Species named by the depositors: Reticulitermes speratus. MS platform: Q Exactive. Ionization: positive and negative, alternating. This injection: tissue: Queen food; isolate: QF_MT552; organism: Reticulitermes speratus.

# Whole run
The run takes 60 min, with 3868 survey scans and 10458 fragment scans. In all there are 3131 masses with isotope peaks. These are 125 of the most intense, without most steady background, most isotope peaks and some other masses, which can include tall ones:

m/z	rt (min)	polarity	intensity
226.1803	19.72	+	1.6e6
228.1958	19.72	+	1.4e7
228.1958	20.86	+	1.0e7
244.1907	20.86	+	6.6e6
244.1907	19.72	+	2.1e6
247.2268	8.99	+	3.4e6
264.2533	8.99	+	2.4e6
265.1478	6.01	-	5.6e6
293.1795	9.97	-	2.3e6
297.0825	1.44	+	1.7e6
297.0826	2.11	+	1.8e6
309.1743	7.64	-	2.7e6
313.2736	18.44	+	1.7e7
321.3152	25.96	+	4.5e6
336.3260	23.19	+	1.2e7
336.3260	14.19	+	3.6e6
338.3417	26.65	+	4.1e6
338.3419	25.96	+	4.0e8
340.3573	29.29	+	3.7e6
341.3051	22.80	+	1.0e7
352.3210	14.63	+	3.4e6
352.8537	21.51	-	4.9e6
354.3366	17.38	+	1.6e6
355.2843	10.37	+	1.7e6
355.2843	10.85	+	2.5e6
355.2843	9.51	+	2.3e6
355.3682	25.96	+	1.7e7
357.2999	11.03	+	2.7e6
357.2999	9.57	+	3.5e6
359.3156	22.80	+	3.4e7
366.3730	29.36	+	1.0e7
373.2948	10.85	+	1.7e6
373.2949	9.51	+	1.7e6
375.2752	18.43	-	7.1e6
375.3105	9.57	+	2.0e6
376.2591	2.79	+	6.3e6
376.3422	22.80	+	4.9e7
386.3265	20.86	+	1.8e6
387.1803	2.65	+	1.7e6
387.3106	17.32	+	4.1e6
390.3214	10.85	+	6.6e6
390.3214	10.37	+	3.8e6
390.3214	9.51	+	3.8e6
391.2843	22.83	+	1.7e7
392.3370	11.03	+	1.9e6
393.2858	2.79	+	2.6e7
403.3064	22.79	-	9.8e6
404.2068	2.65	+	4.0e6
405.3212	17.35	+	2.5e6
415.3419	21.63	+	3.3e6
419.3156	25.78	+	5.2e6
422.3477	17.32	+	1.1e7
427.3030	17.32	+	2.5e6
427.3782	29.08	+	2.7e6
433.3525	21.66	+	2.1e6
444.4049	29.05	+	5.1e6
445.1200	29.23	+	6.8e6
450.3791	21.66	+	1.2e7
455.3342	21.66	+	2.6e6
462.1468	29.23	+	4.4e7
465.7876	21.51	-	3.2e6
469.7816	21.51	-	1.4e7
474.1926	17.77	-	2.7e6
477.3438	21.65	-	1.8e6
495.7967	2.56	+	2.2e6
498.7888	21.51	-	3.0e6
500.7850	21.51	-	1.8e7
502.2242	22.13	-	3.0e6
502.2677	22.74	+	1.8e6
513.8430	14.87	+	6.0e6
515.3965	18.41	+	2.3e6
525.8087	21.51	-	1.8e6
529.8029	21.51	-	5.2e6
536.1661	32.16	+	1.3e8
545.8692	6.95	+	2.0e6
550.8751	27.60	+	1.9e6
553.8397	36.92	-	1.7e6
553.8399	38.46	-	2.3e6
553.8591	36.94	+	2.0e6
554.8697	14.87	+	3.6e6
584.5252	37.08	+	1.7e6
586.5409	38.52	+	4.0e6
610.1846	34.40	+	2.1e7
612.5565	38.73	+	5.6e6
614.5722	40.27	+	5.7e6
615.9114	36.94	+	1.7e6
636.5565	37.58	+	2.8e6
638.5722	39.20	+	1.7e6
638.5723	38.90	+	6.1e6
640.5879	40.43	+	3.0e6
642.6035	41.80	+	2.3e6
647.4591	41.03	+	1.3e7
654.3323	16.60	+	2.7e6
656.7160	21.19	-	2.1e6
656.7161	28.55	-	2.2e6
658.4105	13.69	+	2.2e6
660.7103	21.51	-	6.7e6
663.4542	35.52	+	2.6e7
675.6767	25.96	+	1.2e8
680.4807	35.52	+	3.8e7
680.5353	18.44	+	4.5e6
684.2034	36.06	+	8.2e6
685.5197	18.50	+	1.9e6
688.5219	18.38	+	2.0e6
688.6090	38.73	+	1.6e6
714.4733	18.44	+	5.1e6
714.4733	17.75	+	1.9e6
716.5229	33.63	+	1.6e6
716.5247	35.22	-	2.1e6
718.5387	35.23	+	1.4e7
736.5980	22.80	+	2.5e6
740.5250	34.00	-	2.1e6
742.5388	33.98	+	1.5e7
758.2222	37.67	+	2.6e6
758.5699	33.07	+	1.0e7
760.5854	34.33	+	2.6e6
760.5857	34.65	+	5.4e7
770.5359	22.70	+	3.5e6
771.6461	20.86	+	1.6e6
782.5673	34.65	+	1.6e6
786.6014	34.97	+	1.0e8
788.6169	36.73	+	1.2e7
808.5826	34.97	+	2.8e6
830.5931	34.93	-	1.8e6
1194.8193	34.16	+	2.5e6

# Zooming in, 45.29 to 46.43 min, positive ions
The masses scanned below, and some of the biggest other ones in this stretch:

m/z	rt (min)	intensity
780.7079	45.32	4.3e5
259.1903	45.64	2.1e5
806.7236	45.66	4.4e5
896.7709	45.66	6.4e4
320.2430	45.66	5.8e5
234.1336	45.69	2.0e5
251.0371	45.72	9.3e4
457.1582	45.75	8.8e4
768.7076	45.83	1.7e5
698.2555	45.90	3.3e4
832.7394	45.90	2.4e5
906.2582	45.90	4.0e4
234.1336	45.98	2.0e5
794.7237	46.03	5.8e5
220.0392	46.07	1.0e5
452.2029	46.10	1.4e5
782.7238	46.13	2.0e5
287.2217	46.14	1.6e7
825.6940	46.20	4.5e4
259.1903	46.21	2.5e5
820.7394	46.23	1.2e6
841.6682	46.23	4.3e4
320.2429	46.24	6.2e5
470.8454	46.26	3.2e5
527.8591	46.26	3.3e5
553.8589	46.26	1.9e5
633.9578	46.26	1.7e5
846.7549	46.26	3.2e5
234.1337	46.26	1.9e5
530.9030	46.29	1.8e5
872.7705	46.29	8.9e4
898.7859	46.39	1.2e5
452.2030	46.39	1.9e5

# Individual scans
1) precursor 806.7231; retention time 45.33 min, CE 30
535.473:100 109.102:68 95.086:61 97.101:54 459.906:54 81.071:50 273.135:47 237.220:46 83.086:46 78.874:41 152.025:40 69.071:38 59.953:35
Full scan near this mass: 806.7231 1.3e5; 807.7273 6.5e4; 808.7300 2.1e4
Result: Likely formula C50H92O6 ([M+NH4]+, ion C50H96NO6+). Likely class: Glycerolipids.
Peaks:
- 535.473 C34H63O4+
- 273.135 C13H21O6+
- 109.102 C8H13+
- 97.101 C7H13+
- 95.086 C7H11+
- 83.086 C6H11+
- 81.071 C6H9+
- 69.071 C5H9+

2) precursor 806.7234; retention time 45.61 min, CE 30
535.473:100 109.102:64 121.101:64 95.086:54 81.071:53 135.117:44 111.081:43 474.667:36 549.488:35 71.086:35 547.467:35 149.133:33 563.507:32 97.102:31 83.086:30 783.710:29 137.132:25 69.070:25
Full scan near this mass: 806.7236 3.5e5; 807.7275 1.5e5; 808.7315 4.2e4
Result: Best ion formula, uncertain: C50H96NO6+.
Peaks:
- 549.488 C35H65O4+
- 535.473 C34H63O4+
- 149.133 C11H17+
- 137.132 C10H17+
- 135.117 C10H15+
- 121.101 C9H13+
- 111.081 C7H11O+
- 109.102 C8H13+
- 97.102 C7H13+
- 95.086 C7H11+
- 83.086 C6H11+
- 81.071 C6H9+
- 71.086 C5H11+
- 69.070 C5H9+

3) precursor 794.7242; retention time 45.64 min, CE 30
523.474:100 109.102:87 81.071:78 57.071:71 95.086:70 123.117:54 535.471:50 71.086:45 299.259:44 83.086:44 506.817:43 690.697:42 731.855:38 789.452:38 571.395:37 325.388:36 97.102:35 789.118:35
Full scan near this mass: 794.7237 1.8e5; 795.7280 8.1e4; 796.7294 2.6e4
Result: Lipid: TG 46:1 (C49H92O6, [M+NH4]+).
Peaks:
- 523.474 C33H63O4+
- 299.259 C18H35O3+
- 123.117 C9H15+
- 109.102 C8H13+
- 97.102 C7H13+
- 95.086 C7H11+
- 83.086 C6H11+
- 81.071 C6H9+
- 71.086 C5H11+
- 57.071 C4H9+

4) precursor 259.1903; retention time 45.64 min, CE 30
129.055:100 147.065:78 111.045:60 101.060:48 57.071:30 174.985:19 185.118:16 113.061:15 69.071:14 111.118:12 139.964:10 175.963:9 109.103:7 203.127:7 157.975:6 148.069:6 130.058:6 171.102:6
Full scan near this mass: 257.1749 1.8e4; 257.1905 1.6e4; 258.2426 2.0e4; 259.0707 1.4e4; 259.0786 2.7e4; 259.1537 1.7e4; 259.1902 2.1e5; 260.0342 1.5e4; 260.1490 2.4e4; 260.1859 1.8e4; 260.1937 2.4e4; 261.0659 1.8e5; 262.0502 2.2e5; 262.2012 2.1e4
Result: Likely formula C14H26O4 ([M+H]+, ion C14H27O4+). Likely class: Fatty Acyls.
Possible structures for C14H26O4 [M+H]+ (probability):
- Diisobutyl adipate, CC(C)COC(=O)CCCCC(=O)OCC(C)C, p=0.49
- dibutyladipate, CCCCOC(=O)CCCCC(=O)OCCCC, p=0.13
- something else, p=0.38
Peaks:
- 185.118 C10H17O3+ loss of C4H10O
- 171.102 C9H15O3+ loss of C5H12O
- 147.065 C6H11O4+ loss of C8H16
- 129.055 C6H9O3+ loss of C8H18O
- 113.061 C6H9O2+ loss of C8H18O2
- 111.118 C8H15+ loss of C6H12O4
- 111.045 C6H7O2+
- 101.060 C5H9O2+ loss of C9H18O2
- 69.071 C5H9+ loss of C9H18O4
- 57.071 C4H9+

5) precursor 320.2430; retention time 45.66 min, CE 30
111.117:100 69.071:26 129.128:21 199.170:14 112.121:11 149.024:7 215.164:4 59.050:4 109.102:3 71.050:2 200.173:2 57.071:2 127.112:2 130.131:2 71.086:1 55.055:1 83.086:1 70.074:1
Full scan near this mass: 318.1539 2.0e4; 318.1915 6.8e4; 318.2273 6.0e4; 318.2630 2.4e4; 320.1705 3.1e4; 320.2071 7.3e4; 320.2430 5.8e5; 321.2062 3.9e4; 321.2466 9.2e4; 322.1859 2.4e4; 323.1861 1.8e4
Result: Likely formula C16H30O5 ([M+NH4]+, ion C16H34NO5+).
Peaks:
- 199.170 C12H23O2+ loss of C4H11NO3
- 129.128 C8H17O+ loss of C8H17NO4
- 111.117 C8H15+
- 69.071 C5H9+

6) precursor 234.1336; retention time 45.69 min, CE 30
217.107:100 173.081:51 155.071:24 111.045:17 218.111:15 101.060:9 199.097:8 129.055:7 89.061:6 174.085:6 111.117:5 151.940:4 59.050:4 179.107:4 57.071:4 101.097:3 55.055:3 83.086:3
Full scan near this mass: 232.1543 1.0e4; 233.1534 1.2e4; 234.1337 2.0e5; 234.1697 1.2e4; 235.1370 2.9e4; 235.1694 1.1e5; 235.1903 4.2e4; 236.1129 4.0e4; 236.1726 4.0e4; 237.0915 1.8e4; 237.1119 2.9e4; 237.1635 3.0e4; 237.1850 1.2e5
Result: Composition C10H20NO5+; not identified further.
Peaks:
- 217.107 C10H17O5+ loss of NH3
- 199.097 C10H15O4+ loss of H2O + NH3
- 173.081 C8H13O4+ loss of C2H7NO
- 155.071 C8H11O3+
- 129.055 C6H9O3+ loss of C4H11NO2
- 111.117 C8H15+ loss of C2H5NO5
- 111.045 C6H7O2+
- 101.060 C5H9O2+ loss of C5H11NO3
- 89.061 C4H9O2+ loss of C6H11NO3
- 59.050 C3H7O+ loss of C7H13NO4

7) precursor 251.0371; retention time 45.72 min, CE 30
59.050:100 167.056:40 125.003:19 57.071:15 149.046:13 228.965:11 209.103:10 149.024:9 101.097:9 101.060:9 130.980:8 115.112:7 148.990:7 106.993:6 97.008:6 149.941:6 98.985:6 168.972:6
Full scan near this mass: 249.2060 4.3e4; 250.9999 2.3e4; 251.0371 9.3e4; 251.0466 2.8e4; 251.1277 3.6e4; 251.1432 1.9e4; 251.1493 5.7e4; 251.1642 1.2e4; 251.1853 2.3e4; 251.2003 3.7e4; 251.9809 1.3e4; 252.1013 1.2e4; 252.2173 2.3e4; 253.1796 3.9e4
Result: No confident formula. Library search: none. The spectrum may be mixed.

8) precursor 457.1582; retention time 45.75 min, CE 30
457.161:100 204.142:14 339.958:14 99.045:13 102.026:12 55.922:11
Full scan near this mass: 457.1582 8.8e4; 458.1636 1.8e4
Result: Composition C21H26N2NaO8+; not identified further. This ion alone may not settle the call.

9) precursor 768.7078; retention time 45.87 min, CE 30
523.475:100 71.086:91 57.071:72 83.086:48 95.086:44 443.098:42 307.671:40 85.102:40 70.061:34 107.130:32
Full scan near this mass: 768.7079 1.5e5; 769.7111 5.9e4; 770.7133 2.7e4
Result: Best ion formula, uncertain: C47H94NO6+.
Peaks:
- 523.475 C33H63O4+
- 95.086 C7H11+
- 85.102 C6H13+
- 83.086 C6H11+
- 71.086 C5H11+
- 57.071 C4H9+

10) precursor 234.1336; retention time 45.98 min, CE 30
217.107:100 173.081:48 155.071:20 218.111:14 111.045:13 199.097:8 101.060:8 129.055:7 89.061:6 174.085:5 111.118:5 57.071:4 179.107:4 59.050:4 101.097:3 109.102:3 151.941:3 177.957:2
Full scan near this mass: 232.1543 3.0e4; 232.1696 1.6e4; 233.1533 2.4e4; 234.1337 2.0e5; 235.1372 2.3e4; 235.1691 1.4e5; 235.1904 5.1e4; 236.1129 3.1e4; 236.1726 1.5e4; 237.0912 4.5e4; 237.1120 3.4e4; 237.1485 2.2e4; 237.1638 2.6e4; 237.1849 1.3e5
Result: Composition C10H20NO5+; not identified further.
Peaks:
- 217.107 C10H17O5+ loss of NH3
- 199.097 C10H15O4+ loss of H2O + NH3
- 173.081 C8H13O4+ loss of C2H7NO
- 155.071 C8H11O3+
- 129.055 C6H9O3+ loss of C4H11NO2
- 111.118 C8H15+ loss of C2H5NO5
- 111.045 C6H7O2+
- 101.060 C5H9O2+ loss of C5H11NO3
- 89.061 C4H9O2+ loss of C6H11NO3
- 57.071 C4H9+ loss of C6H11NO5

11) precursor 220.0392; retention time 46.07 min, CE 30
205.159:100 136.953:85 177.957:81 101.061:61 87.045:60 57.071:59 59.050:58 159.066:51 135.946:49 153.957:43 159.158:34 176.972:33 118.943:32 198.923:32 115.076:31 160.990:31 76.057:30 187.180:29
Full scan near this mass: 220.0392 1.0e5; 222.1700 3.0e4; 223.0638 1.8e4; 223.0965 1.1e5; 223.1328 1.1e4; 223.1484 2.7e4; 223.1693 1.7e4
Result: Likely iron adduct ion: FeC7H16O4+.

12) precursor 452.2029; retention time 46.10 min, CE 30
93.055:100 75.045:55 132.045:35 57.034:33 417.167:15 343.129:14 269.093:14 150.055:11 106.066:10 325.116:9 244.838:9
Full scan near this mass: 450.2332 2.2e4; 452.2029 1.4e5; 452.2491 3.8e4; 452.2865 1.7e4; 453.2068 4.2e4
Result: Likely formula C21H26N2O8 ([M+NH4]+, ion C21H30N3O8+). Likely class: Benzene and substituted derivatives.
Possible structures for C21H26N2O8 [M+NH4]+ (probability):
- O=C(Nc1ccc(Cc2ccc(NC(=O)OCC(O)CO)cc2)cc1)OCC(O)CO (in silico), p=0.21
- O=C(Nc1ccc(Cc2ccc(NC(=O)OC(CO)CO)cc2)cc1)OC(CO)CO, p=0.06
- something else, p=0.73
Peaks:
- 417.167 C21H25N2O7+ loss of H2O + NH3
- 343.129 C18H19N2O5+
- 150.055 C8H8NO2+
- 132.045 C8H6NO+
- 106.066 C7H8N+
- 93.055 C3H9O3+
- 75.045 C3H7O2+
- 57.034 C3H5O+

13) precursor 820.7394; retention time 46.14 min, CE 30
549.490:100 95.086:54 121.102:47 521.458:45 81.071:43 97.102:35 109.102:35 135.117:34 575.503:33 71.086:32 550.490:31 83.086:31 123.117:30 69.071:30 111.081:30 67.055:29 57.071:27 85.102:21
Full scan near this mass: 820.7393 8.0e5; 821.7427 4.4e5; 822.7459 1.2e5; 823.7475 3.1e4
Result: triacylglycerol; TG 48:2; C51H94O6; [M+NH4]+. Sum composition; the individual chains are not resolved.
Peaks:
- 549.490 C35H65O4+
- 521.458 C33H61O4+
- 135.117 C10H15+
- 123.117 C9H15+
- 121.102 C9H13+
- 111.081 C7H11O+
- 109.102 C8H13+
- 97.102 C7H13+
- 95.086 C7H11+
- 85.102 C6H13+
- 83.086 C6H11+
- 81.071 C6H9+
- 71.086 C5H11+
- 69.071 C5H9+
- 67.055 C5H7+
- 57.071 C4H9+

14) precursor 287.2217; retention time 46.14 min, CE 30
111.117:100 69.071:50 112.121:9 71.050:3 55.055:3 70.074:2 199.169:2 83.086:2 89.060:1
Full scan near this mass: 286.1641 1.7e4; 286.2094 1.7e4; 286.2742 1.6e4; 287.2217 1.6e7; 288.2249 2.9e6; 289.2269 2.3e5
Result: [M+H]+ of 2,2,4-Trimethyl-1,3-pentadienol diisobutyrate (C16H30O4); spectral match. CC(C)C(=O)OCC(C)(C)C(OC(=O)C(C)C)C(C)C. Class: Organic acids and derivatives > Carboxylic acids and derivatives.
Peaks:
- 111.117 C8H15+ loss of C8H16O4
- 71.050 C4H7O+
- 69.071 C5H9+
- 55.055 C4H7+

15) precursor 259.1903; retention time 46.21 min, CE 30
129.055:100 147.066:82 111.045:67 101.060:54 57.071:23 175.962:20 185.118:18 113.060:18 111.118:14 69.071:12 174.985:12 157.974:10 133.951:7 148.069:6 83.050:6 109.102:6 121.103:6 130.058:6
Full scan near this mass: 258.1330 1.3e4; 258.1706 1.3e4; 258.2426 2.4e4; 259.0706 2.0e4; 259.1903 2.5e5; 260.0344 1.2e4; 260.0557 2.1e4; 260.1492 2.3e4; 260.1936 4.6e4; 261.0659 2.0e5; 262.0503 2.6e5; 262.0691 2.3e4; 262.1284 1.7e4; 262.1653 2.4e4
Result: Likely formula C14H26O4 ([M+H]+, ion C14H27O4+). Likely class: Fatty Acyls.
Possible structures for C14H26O4 [M+H]+ (probability):
- Diisobutyl adipate, CC(C)COC(=O)CCCCC(=O)OCC(C)C, p=0.49
- dibutyladipate, CCCCOC(=O)CCCCC(=O)OCCCC, p=0.13
- something else, p=0.38
Peaks:
- 185.118 C10H17O3+ loss of C4H10O
- 147.066 C6H11O4+ loss of C8H16
- 129.055 C6H9O3+ loss of C8H18O
- 113.060 C6H9O2+ loss of C8H18O2
- 111.118 C8H15+ loss of C6H12O4
- 111.045 C6H7O2+
- 109.102 C8H13+ loss of C6H14O4
- 101.060 C5H9O2+ loss of C9H18O2
- 83.050 C5H7O+ loss of C9H20O3
- 69.071 C5H9+ loss of C9H18O4
- 57.071 C4H9+

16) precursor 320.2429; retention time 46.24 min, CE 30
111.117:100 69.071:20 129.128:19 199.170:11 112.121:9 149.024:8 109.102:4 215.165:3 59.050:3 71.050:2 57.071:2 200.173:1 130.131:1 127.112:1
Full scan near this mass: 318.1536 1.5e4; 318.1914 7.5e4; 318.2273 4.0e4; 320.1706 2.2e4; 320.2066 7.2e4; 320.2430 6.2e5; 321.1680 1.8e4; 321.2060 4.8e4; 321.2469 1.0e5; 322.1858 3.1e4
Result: Likely formula C16H30O5 ([M+NH4]+, ion C16H34NO5+).
Peaks:
- 199.170 C12H23O2+ loss of C4H11NO3
- 129.128 C8H17O+ loss of C8H17NO4
- 111.117 C8H15+
- 69.071 C5H9+

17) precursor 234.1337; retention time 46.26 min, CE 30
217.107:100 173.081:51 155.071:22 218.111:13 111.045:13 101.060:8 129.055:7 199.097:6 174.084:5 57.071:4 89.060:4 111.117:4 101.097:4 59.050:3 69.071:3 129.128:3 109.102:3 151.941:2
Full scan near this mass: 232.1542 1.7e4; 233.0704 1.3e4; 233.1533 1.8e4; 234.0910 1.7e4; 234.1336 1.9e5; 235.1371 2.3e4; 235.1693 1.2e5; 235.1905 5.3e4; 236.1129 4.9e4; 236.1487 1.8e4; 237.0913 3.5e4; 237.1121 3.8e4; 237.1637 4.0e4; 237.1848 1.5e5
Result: Composition C10H20NO5+; not identified further.
Peaks:
- 217.107 C10H17O5+ loss of NH3
- 199.097 C10H15O4+ loss of H2O + NH3
- 173.081 C8H13O4+ loss of C2H7NO
- 155.071 C8H11O3+
- 129.055 C6H9O3+ loss of C4H11NO2
- 111.045 C6H7O2+
- 101.060 C5H9O2+ loss of C5H11NO3
- 89.060 C4H9O2+ loss of C6H11NO3
- 57.071 C4H9+ loss of C6H11NO5

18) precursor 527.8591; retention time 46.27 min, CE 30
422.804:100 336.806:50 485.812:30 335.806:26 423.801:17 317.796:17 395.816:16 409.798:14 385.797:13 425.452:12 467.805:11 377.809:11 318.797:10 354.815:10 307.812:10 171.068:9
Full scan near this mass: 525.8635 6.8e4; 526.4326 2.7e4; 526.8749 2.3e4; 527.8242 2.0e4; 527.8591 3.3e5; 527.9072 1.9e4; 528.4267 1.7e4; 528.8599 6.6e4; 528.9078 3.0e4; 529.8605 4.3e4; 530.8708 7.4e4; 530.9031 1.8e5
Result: Reads as inorganic or metal-containing ion.

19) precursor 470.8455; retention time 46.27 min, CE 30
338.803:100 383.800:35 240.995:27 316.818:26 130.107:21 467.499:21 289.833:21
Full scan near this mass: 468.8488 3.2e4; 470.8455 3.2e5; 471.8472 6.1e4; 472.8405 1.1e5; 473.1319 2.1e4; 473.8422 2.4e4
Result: Reads as inorganic or metal-containing ion.

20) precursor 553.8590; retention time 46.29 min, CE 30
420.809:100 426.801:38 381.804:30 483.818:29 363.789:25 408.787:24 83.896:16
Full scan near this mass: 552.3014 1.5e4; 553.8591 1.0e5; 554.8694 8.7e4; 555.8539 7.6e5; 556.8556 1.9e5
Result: Reads as inorganic or metal-containing ion.

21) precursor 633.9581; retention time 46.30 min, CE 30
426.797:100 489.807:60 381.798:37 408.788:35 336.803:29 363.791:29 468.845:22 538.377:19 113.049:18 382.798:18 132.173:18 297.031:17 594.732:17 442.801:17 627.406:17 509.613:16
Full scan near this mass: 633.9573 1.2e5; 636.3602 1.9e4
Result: Reads as inorganic or metal-containing ion.

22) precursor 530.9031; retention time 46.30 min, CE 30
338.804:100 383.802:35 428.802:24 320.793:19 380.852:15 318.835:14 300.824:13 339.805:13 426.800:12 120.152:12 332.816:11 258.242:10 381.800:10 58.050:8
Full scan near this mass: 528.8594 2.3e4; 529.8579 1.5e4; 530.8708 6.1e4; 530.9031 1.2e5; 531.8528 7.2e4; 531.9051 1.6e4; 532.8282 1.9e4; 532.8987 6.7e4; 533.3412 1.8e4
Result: Reads as inorganic or metal-containing ion.

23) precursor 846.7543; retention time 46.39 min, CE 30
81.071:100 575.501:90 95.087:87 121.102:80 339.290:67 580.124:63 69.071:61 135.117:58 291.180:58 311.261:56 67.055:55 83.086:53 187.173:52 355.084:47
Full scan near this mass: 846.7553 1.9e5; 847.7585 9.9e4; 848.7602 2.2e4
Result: Composition C53H100NO6+; not identified further. Likely class: Glycerolipids.
Peaks:
- 339.290 C21H39O3+
- 311.261 C22H33N+•
- 135.117 C10H15+
- 121.102 C9H13+
- 95.087 C7H11+
- 83.086 C6H11+
- 81.071 C6H9+
- 69.071 C5H9+
- 67.055 C5H7+

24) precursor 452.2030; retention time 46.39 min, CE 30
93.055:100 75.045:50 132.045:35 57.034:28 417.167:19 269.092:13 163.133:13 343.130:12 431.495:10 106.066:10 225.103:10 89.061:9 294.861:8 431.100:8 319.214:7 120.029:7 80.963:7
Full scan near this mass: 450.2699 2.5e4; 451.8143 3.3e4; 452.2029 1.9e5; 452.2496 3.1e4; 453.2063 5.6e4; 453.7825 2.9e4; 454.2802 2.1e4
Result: Likely formula C21H26N2O8 ([M+NH4]+, ion C21H30N3O8+). Likely class: Benzene and substituted derivatives.
Possible structures for C21H26N2O8 [M+NH4]+ (probability):
- O=C(Nc1ccc(Cc2ccc(NC(=O)OCC(O)CO)cc2)cc1)OCC(O)CO (in silico), p=0.21
- O=C(Nc1ccc(Cc2ccc(NC(=O)OC(CO)CO)cc2)cc1)OC(CO)CO, p=0.06
- something else, p=0.73
Peaks:
- 417.167 C21H25N2O7+ loss of H2O + NH3
- 343.130 C18H19N2O5+
- 225.103 C14H13N2O+
- 163.133 C8H19O3+
- 132.045 C8H6NO+
- 120.029 C3H6NO4+
- 106.066 C7H8N+
- 93.055 C3H9O3+
- 89.061 C4H9O2+
- 75.045 C3H7O2+
- 57.034 C3H5O+

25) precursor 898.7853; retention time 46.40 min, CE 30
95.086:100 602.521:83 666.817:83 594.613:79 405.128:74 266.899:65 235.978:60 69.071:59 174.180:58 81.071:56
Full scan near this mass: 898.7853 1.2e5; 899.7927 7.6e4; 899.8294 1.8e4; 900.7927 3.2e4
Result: Composition C57H104NO6+; not identified further. This scan alone may not settle the call.

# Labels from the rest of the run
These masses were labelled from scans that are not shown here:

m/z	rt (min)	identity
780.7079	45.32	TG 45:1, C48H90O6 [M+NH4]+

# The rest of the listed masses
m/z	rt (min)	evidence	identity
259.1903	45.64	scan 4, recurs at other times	probably C14H26O4 [M+H]+ (perhaps background, or a peak's tail)
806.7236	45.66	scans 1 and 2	probably C50H92O6 [M+NH4]+
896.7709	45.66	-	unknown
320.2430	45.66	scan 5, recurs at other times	probably C16H30O5 [M+NH4]+ (perhaps background, or a peak's tail)
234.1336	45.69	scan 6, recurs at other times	C10H20NO5+ (perhaps background, or a peak's tail)
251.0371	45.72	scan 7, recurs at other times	unknown (perhaps background, or a peak's tail)
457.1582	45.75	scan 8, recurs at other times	probably C21H26N2NaO8+ (perhaps background, or a peak's tail)
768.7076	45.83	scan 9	tentatively C47H94NO6+
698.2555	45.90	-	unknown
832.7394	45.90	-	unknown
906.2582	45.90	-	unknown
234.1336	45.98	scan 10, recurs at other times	C10H20NO5+ (perhaps background, or a peak's tail)
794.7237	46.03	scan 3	TG 46:1, C49H92O6 [M+NH4]+
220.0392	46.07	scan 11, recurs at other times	probably an iron adduct ion (perhaps background, or a peak's tail)
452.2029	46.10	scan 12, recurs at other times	probably C21H26N2O8 [M+NH4]+ (perhaps background, or a peak's tail)
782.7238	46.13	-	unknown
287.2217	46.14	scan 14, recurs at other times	putatively 2,2,4-Trimethyl-1,3-pentadienol diisobutyrate, C16H30O4 [M+H]+, usually a lab contaminant (perhaps background, or a peak's tail)
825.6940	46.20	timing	probably [M+Na]+ of the molecule that gives 820.7394 (TG 48:2)
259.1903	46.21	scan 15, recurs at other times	probably C14H26O4 [M+H]+ (perhaps background, or a peak's tail)
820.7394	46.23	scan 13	TG 48:2, C51H94O6 [M+NH4]+
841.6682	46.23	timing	probably [M+K]+ of the molecule that gives 820.7394 (TG 48:2)
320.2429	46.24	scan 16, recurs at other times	probably C16H30O5 [M+NH4]+ (perhaps background, or a peak's tail)
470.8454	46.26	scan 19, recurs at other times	probably an inorganic or metal-containing ion (perhaps background, or a peak's tail)
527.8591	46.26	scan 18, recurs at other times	probably an inorganic or metal-containing ion (perhaps background, or a peak's tail)
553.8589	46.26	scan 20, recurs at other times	probably an inorganic or metal-containing ion (perhaps background, or a peak's tail)
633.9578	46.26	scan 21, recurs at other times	probably an inorganic or metal-containing ion (perhaps background, or a peak's tail)
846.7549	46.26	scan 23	C53H100NO6+
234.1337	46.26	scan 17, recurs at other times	C10H20NO5+ (perhaps background, or a peak's tail)
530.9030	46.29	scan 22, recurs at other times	probably an inorganic or metal-containing ion (perhaps background, or a peak's tail)
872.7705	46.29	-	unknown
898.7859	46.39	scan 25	probably C57H104NO6+
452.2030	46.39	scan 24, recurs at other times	probably C21H26N2O8 [M+NH4]+ (perhaps background, or a peak's tail)

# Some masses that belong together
- At 46.23 min, 3 masses probably come from one molecule, TG 48:2 (C51H94O6): 820.7394 [M+NH4]+, 825.6940 [M+Na]+ and 841.6682 [M+K]+.